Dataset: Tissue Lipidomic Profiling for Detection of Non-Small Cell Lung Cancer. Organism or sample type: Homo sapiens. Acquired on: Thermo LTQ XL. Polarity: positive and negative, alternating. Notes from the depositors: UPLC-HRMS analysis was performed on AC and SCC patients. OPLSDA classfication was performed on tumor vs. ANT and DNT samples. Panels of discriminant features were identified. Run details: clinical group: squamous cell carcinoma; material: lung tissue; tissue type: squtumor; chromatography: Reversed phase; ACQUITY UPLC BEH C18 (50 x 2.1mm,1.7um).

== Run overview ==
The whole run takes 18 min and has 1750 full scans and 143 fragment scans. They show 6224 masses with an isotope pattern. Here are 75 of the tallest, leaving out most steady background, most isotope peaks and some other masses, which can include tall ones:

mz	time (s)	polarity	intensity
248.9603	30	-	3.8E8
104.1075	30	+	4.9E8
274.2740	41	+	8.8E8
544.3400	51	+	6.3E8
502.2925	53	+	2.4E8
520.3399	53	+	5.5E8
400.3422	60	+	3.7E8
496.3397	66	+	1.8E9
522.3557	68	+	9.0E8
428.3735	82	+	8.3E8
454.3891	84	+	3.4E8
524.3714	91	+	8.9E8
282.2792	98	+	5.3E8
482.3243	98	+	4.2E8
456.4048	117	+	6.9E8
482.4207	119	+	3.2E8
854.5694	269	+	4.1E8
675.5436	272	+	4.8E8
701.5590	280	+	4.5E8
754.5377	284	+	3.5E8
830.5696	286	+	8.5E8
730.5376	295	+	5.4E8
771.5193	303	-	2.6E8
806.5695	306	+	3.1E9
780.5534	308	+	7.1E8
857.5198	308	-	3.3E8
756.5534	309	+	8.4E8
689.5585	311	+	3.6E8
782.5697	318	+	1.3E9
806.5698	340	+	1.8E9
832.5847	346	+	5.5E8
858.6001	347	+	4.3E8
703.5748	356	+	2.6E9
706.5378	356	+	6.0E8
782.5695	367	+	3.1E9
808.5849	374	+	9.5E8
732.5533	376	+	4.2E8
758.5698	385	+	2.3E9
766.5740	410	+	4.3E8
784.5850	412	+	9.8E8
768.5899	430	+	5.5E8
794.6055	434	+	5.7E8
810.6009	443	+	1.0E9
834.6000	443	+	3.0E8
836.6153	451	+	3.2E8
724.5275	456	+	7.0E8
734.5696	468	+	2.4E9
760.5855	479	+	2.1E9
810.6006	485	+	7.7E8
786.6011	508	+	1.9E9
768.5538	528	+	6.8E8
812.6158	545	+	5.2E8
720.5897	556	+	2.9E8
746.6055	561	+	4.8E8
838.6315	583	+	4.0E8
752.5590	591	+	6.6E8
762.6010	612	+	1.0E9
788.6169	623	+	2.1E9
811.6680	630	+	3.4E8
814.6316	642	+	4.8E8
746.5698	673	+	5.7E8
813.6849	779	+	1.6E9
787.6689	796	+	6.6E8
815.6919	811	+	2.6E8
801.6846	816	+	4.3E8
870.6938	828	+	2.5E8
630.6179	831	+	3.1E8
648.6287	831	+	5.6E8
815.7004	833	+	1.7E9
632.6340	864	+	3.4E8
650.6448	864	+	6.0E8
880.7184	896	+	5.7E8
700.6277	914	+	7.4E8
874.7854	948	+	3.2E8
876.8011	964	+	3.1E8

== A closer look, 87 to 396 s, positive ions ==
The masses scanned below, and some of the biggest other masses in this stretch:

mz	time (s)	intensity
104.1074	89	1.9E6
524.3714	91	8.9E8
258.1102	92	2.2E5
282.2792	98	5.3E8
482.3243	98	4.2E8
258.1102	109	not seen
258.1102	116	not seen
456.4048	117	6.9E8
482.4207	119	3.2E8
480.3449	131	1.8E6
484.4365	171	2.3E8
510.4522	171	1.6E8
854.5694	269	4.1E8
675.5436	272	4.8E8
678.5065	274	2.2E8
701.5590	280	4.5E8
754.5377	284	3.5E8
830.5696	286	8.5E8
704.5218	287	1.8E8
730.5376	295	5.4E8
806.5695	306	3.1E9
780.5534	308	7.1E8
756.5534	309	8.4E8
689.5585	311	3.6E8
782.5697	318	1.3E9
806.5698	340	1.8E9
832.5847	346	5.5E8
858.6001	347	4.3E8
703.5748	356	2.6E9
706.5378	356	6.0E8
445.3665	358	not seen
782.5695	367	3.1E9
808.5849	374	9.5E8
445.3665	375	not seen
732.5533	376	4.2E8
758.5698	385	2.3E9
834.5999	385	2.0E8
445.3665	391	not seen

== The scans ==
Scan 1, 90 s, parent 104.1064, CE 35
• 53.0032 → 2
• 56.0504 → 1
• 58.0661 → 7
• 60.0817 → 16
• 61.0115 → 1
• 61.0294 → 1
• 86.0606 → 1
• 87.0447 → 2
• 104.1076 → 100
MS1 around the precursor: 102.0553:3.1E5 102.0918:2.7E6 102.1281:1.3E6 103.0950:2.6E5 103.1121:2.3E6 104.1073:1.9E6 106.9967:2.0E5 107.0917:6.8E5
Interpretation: Ion formula probably C5H14NO+. The call may need more than this one scan.

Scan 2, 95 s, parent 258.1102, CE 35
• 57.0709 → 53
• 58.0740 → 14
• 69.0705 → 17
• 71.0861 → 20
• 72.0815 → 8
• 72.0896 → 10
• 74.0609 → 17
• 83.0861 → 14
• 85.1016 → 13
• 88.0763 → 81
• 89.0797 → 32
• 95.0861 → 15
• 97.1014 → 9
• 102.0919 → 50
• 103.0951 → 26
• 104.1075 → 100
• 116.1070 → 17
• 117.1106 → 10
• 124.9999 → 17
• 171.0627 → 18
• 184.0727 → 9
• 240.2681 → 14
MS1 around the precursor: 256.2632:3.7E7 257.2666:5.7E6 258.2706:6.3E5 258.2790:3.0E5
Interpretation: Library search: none. No formula scored well. By mass alone: 116.1070 C6H14NO+, 104.1075 C5H14NO+, 102.0919 C5H12NO+, 97.1014 C7H13+, 95.0861 C7H11+, 88.0763 C4H10NO+, 85.1016 C6H13+, 83.0861 C6H11+, 71.0861 C5H11+, 69.0705 C5H9+. Commonly read as 104.1075 (choline), though other structures fit.

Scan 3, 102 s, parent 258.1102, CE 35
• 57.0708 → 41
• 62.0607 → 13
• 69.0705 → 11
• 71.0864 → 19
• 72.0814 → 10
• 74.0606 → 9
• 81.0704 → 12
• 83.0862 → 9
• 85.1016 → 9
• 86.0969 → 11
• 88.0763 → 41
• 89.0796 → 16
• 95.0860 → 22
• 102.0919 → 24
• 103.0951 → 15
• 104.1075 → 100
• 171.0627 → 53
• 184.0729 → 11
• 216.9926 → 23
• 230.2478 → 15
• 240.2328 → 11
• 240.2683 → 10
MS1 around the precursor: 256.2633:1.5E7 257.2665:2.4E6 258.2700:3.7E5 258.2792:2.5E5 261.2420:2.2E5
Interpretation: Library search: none. No formula scored well. By mass alone: 104.1075 C5H14NO+, 102.0919 C5H12NO+, 95.0860 C7H11+, 88.0763 C4H10NO+, 86.0969 C5H12N+, 85.1016 C6H13+, 81.0704 C6H9+, 74.0606 C3H8NO+, 72.0814 C4H10N+, 69.0705 C5H9+, 62.0607 C2H8NO+. Commonly read as 104.1075 (choline), though other structures fit.

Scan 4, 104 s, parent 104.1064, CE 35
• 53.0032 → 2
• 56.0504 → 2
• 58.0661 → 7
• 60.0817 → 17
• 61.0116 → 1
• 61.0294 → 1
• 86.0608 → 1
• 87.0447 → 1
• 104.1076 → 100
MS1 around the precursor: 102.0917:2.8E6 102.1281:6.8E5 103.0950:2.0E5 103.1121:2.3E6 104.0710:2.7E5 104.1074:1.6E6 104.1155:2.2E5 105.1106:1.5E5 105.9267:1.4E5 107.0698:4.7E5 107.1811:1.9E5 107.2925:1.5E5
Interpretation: Ion formula probably C5H14NO+. The call may need more than this one scan.

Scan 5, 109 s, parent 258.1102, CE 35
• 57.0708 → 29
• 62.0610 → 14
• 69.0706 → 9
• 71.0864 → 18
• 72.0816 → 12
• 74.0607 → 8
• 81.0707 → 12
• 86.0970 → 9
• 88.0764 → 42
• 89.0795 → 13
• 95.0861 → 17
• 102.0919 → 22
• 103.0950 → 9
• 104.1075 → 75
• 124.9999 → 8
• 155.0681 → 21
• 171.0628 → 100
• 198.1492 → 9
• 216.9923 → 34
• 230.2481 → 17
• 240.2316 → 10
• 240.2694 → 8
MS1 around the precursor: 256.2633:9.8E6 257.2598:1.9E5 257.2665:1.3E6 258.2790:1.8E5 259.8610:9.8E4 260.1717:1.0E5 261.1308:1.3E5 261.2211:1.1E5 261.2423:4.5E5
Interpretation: Ion formula probably C8H21NO6P+. The call may need more than this one scan.

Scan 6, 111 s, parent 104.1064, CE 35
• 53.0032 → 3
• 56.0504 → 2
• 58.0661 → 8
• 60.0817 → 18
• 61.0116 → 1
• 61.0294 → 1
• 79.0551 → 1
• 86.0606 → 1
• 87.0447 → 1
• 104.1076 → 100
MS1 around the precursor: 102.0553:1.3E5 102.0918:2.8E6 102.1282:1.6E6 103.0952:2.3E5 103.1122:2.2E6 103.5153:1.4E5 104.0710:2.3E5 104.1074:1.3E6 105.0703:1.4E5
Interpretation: Ion formula probably C5H14NO+. The call may need more than this one scan.

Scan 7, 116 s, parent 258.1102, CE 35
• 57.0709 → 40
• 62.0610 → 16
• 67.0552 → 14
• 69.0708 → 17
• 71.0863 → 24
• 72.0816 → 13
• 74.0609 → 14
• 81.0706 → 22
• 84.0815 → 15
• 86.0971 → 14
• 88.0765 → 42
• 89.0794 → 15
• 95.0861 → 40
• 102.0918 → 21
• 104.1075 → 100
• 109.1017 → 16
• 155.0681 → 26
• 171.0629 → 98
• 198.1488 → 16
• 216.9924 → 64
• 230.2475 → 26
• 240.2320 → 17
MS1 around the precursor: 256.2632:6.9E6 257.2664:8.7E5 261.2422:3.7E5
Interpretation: Ion formula probably C8H21NO6P+. The call may need more than this one scan.
Annotated peaks: 69.0708 = C5H9+; 71.0863 = C5H11+; 72.0816 = C4H10N+; 74.0609 = C3H8NO+; 81.0706 = C6H9+; 84.0815 = C5H10N+; 86.0971 = C5H12N+; 88.0765 = C4H10NO+; 95.0861 = C7H11+; 102.0918 = C5H12NO+; 104.1075 = C5H14NO+; 109.1017 = C8H13+

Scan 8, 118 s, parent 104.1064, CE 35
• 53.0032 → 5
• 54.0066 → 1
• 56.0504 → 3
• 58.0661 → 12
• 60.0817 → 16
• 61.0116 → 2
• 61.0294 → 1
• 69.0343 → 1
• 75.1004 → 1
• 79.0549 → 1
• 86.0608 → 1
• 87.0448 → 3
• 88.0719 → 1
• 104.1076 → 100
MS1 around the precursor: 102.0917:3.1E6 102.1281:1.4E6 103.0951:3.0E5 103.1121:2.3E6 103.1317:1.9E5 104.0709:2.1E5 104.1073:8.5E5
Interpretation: Ion formula probably C5H14NO+. The call may need more than this one scan.

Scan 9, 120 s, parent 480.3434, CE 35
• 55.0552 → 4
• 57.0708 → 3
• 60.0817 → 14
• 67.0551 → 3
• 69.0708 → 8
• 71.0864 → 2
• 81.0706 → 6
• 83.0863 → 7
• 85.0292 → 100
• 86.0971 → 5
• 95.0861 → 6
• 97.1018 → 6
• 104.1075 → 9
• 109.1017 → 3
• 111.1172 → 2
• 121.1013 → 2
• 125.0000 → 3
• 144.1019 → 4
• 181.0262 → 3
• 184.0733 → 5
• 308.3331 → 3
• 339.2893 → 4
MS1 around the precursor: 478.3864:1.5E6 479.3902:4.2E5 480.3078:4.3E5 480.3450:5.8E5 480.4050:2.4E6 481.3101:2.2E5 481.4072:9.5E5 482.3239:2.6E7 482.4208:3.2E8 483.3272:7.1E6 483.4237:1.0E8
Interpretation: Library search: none. No formula scored well. By mass alone: 104.1075 C5H14NO+, 97.1018 C7H13+, 95.0861 C7H11+. The spectrum may be mixed.

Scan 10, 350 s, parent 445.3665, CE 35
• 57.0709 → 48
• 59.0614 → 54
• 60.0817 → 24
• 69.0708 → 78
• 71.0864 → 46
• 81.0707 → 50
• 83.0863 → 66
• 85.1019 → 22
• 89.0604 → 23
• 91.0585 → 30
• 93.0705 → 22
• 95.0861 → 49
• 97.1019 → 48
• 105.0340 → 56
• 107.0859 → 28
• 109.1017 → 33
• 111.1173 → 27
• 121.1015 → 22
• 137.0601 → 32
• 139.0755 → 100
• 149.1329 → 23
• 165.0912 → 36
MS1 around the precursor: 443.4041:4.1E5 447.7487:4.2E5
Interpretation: Ion formula C29H49O3+; adduct and structure open. This scan alone may not settle the call.
Chance of each structure for C29H48O3 [M+H]+: 0.05 CC(=CC(=O)c1c(C)c(O)c(C)c(C)c1O)CCCC(C)CCCC(C)CCCC(C)C; 0.03 CC(=CCC1=C(C)C(=O)C2(C)OC2(C)C1=O)CCCC(C)CCCC(C)CCCC(C)C; 0.03 Cc1c(C)c2c(c(C=O)c1O)CCC(C)(CCCC(C)CCCC(C)CCCC(C)C)O2; 0.89 none of these
Annotated peaks: 69.0708 = C5H9+; 71.0864 = C5H11+; 81.0707 = C6H9+; 83.0863 = C6H11+; 85.1019 = C6H13+; 93.0705 = C7H9+; 95.0861 = C7H11+; 97.1019 = C7H13+; 105.0340 = C7H5O+; 107.0859 = C8H11+; 109.1017 = C8H13+; 111.1173 = C8H15+; 121.1015 = C9H13+; 137.0601 = C8H9O2+; 139.0755 = C8H11O2+; 149.1329 = C11H17+; 165.0912 = C10H13O2+

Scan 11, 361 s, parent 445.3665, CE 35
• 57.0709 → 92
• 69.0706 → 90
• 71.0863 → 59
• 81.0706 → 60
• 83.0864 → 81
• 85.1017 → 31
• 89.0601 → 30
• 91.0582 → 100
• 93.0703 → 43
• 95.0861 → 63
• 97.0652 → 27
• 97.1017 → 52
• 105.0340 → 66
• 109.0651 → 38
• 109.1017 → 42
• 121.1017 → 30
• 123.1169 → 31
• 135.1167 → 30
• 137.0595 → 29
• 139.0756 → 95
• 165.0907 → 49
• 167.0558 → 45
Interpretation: Ion formula C29H49O3+; adduct and structure open. This scan alone may not settle the call.
Chance of each structure for C29H48O3 [M+H]+: 0.05 CC(=CC(=O)c1c(C)c(O)c(C)c(C)c1O)CCCC(C)CCCC(C)CCCC(C)C; 0.03 CC(=CCC1=C(C)C(=O)C2(C)OC2(C)C1=O)CCCC(C)CCCC(C)CCCC(C)C; 0.03 Cc1c(C)c2c(c(C=O)c1O)CCC(C)(CCCC(C)CCCC(C)CCCC(C)C)O2; 0.89 none of these
Annotated peaks: 69.0706 = C5H9+; 71.0863 = C5H11+; 81.0706 = C6H9+; 83.0864 = C6H11+; 85.1017 = C6H13+; 93.0703 = C7H9+; 95.0861 = C7H11+; 97.0652 = C6H9O+; 97.1017 = C7H13+; 105.0340 = C7H5O+; 109.0651 = C7H9O+; 109.1017 = C8H13+; 121.1017 = C9H13+; 123.1169 = C9H15+; 135.1167 = C10H15+; 137.0595 = C8H9O2+; 139.0756 = C8H11O2+; 165.0907 = C10H13O2+

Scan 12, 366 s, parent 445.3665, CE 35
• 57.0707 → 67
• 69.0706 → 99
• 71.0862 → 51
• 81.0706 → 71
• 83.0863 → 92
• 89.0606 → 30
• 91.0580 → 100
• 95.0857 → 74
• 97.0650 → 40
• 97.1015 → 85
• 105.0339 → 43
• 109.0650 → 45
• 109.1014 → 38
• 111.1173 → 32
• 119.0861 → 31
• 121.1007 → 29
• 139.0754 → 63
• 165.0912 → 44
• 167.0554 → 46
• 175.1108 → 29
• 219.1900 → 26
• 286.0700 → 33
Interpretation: Ion formula C29H49O3+; adduct and structure open. This scan alone may not settle the call.
Chance of each structure for C29H48O3 [M+H]+: 0.05 CC(=CC(=O)c1c(C)c(O)c(C)c(C)c1O)CCCC(C)CCCC(C)CCCC(C)C; 0.03 CC(=CCC1=C(C)C(=O)C2(C)OC2(C)C1=O)CCCC(C)CCCC(C)CCCC(C)C; 0.03 Cc1c(C)c2c(c(C=O)c1O)CCC(C)(CCCC(C)CCCC(C)CCCC(C)C)O2; 0.89 none of these
Annotated peaks: 57.0707 = C4H9+; 69.0706 = C5H9+; 71.0862 = C5H11+; 81.0706 = C6H9+; 83.0863 = C6H11+; 95.0857 = C7H11+; 97.0650 = C6H9O+; 97.1015 = C7H13+; 105.0339 = C7H5O+; 109.0650 = C7H9O+; 109.1014 = C8H13+; 111.1173 = C8H15+; 119.0861 = C9H11+; 121.1007 = C9H13+; 139.0754 = C8H11O2+; 165.0912 = C10H13O2+; 175.1108 = C12H15O+

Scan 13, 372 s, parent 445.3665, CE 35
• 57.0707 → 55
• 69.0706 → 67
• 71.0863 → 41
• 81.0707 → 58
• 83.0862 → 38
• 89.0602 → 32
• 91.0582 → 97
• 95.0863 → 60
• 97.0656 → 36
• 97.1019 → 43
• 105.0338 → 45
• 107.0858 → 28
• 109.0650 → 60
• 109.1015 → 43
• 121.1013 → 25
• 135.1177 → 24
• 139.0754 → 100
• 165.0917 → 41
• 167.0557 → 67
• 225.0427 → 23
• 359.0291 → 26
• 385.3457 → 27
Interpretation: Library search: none. No formula scored well. Losses from the precursor: C2H4O2 to 385.3457. By mass alone: 121.1013 C9H13+, 109.1015 C8H13+, 109.0650 C7H9O+, 107.0858 C8H11+, 89.0602 C4H9O2+. Commonly read as 89.0602 (polyethylene glycol unit), though other structures fit.

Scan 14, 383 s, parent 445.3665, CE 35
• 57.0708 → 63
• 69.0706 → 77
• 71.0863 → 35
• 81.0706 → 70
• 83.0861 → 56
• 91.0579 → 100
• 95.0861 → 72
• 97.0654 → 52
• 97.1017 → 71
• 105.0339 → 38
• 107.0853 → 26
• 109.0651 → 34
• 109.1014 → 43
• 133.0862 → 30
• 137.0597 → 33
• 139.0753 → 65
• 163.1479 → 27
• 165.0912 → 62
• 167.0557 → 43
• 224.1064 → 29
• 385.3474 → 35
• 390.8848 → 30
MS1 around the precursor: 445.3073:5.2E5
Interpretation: Ion formula probably C29H49O3+. The call may need more than this one scan.
Chance of each structure: 0.09 CC(C)(O)C1CCC(C2CCC3(C)C2C(O)CC2C4(C)CCC(O)C(C)(C)C4CCC23C)O1 as [M+H-H2O]+; 0.03 Messagenin, CC(=O)C1CCC2(CO)CCC3(C)C(CCC4C5(C)CCC(O)C(C)(C)C5CCC43C)C12 as [M+H]+; 0.88 none of these
Annotated peaks: 57.0708 = C4H9+; 69.0706 = C5H9+; 71.0863 = C5H11+; 81.0706 = C6H9+; 83.0861 = C6H11+; 95.0861 = C7H11+; 97.0654 = C6H9O+; 97.1017 = C7H13+; 105.0339 = C7H5O+; 107.0853 = C8H11+; 109.0651 = C7H9O+; 109.1014 = C8H13+; 137.0597 = C8H9O2+; 139.0753 = C8H11O2+; 163.1479 = C12H19+; 165.0912 = C10H13O2+; 385.3474 = C27H45O+ loss of C2H4O2

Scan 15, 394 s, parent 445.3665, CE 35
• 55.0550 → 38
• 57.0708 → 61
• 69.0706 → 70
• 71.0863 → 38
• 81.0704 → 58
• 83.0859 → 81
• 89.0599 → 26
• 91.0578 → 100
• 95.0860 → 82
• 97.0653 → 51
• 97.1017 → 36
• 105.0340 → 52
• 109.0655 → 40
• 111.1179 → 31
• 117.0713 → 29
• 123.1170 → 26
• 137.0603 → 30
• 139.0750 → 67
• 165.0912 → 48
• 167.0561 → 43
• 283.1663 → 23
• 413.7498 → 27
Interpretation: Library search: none. No formula scored well. By mass alone: 167.0561 C6H7N4O2+, 165.0912 C10H13O2+, 137.0603 C8H9O2+, 123.1170 C9H15+, 97.1017 C7H13+, 97.0653 C6H9O+, 95.0860 C7H11+, 89.0599 C4H9O2+, 83.0859 C6H11+, 81.0704 C6H9+. Commonly read as 89.0599 (polyethylene glycol unit), though other structures fit.

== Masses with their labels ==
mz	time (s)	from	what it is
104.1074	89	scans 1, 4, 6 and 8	tentatively C5H14NO+
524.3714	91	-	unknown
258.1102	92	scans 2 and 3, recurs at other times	unknown (perhaps background, or a peak's tail)
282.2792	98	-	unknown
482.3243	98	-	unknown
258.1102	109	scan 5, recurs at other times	tentatively C8H21NO6P+ (not in the survey scan, so doubtful) (perhaps background, or a peak's tail)
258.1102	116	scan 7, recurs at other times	tentatively C8H21NO6P+ (not in the survey scan, so doubtful) (perhaps background, or a peak's tail)
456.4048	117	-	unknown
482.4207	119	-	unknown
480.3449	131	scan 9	unknown
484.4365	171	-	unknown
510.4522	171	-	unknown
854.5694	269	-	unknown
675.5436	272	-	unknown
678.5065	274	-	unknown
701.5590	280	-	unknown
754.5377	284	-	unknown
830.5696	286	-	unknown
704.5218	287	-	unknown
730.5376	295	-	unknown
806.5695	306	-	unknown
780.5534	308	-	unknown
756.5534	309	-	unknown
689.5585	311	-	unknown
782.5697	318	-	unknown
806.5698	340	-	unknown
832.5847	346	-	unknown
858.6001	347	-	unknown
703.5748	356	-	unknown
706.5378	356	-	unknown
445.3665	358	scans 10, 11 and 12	probably C29H49O3+ (not in the survey scan, so doubtful)
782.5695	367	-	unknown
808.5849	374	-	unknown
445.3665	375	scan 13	unknown
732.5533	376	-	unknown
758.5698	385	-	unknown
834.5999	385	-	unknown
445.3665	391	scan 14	tentatively C29H49O3+ (not in the survey scan, so doubtful)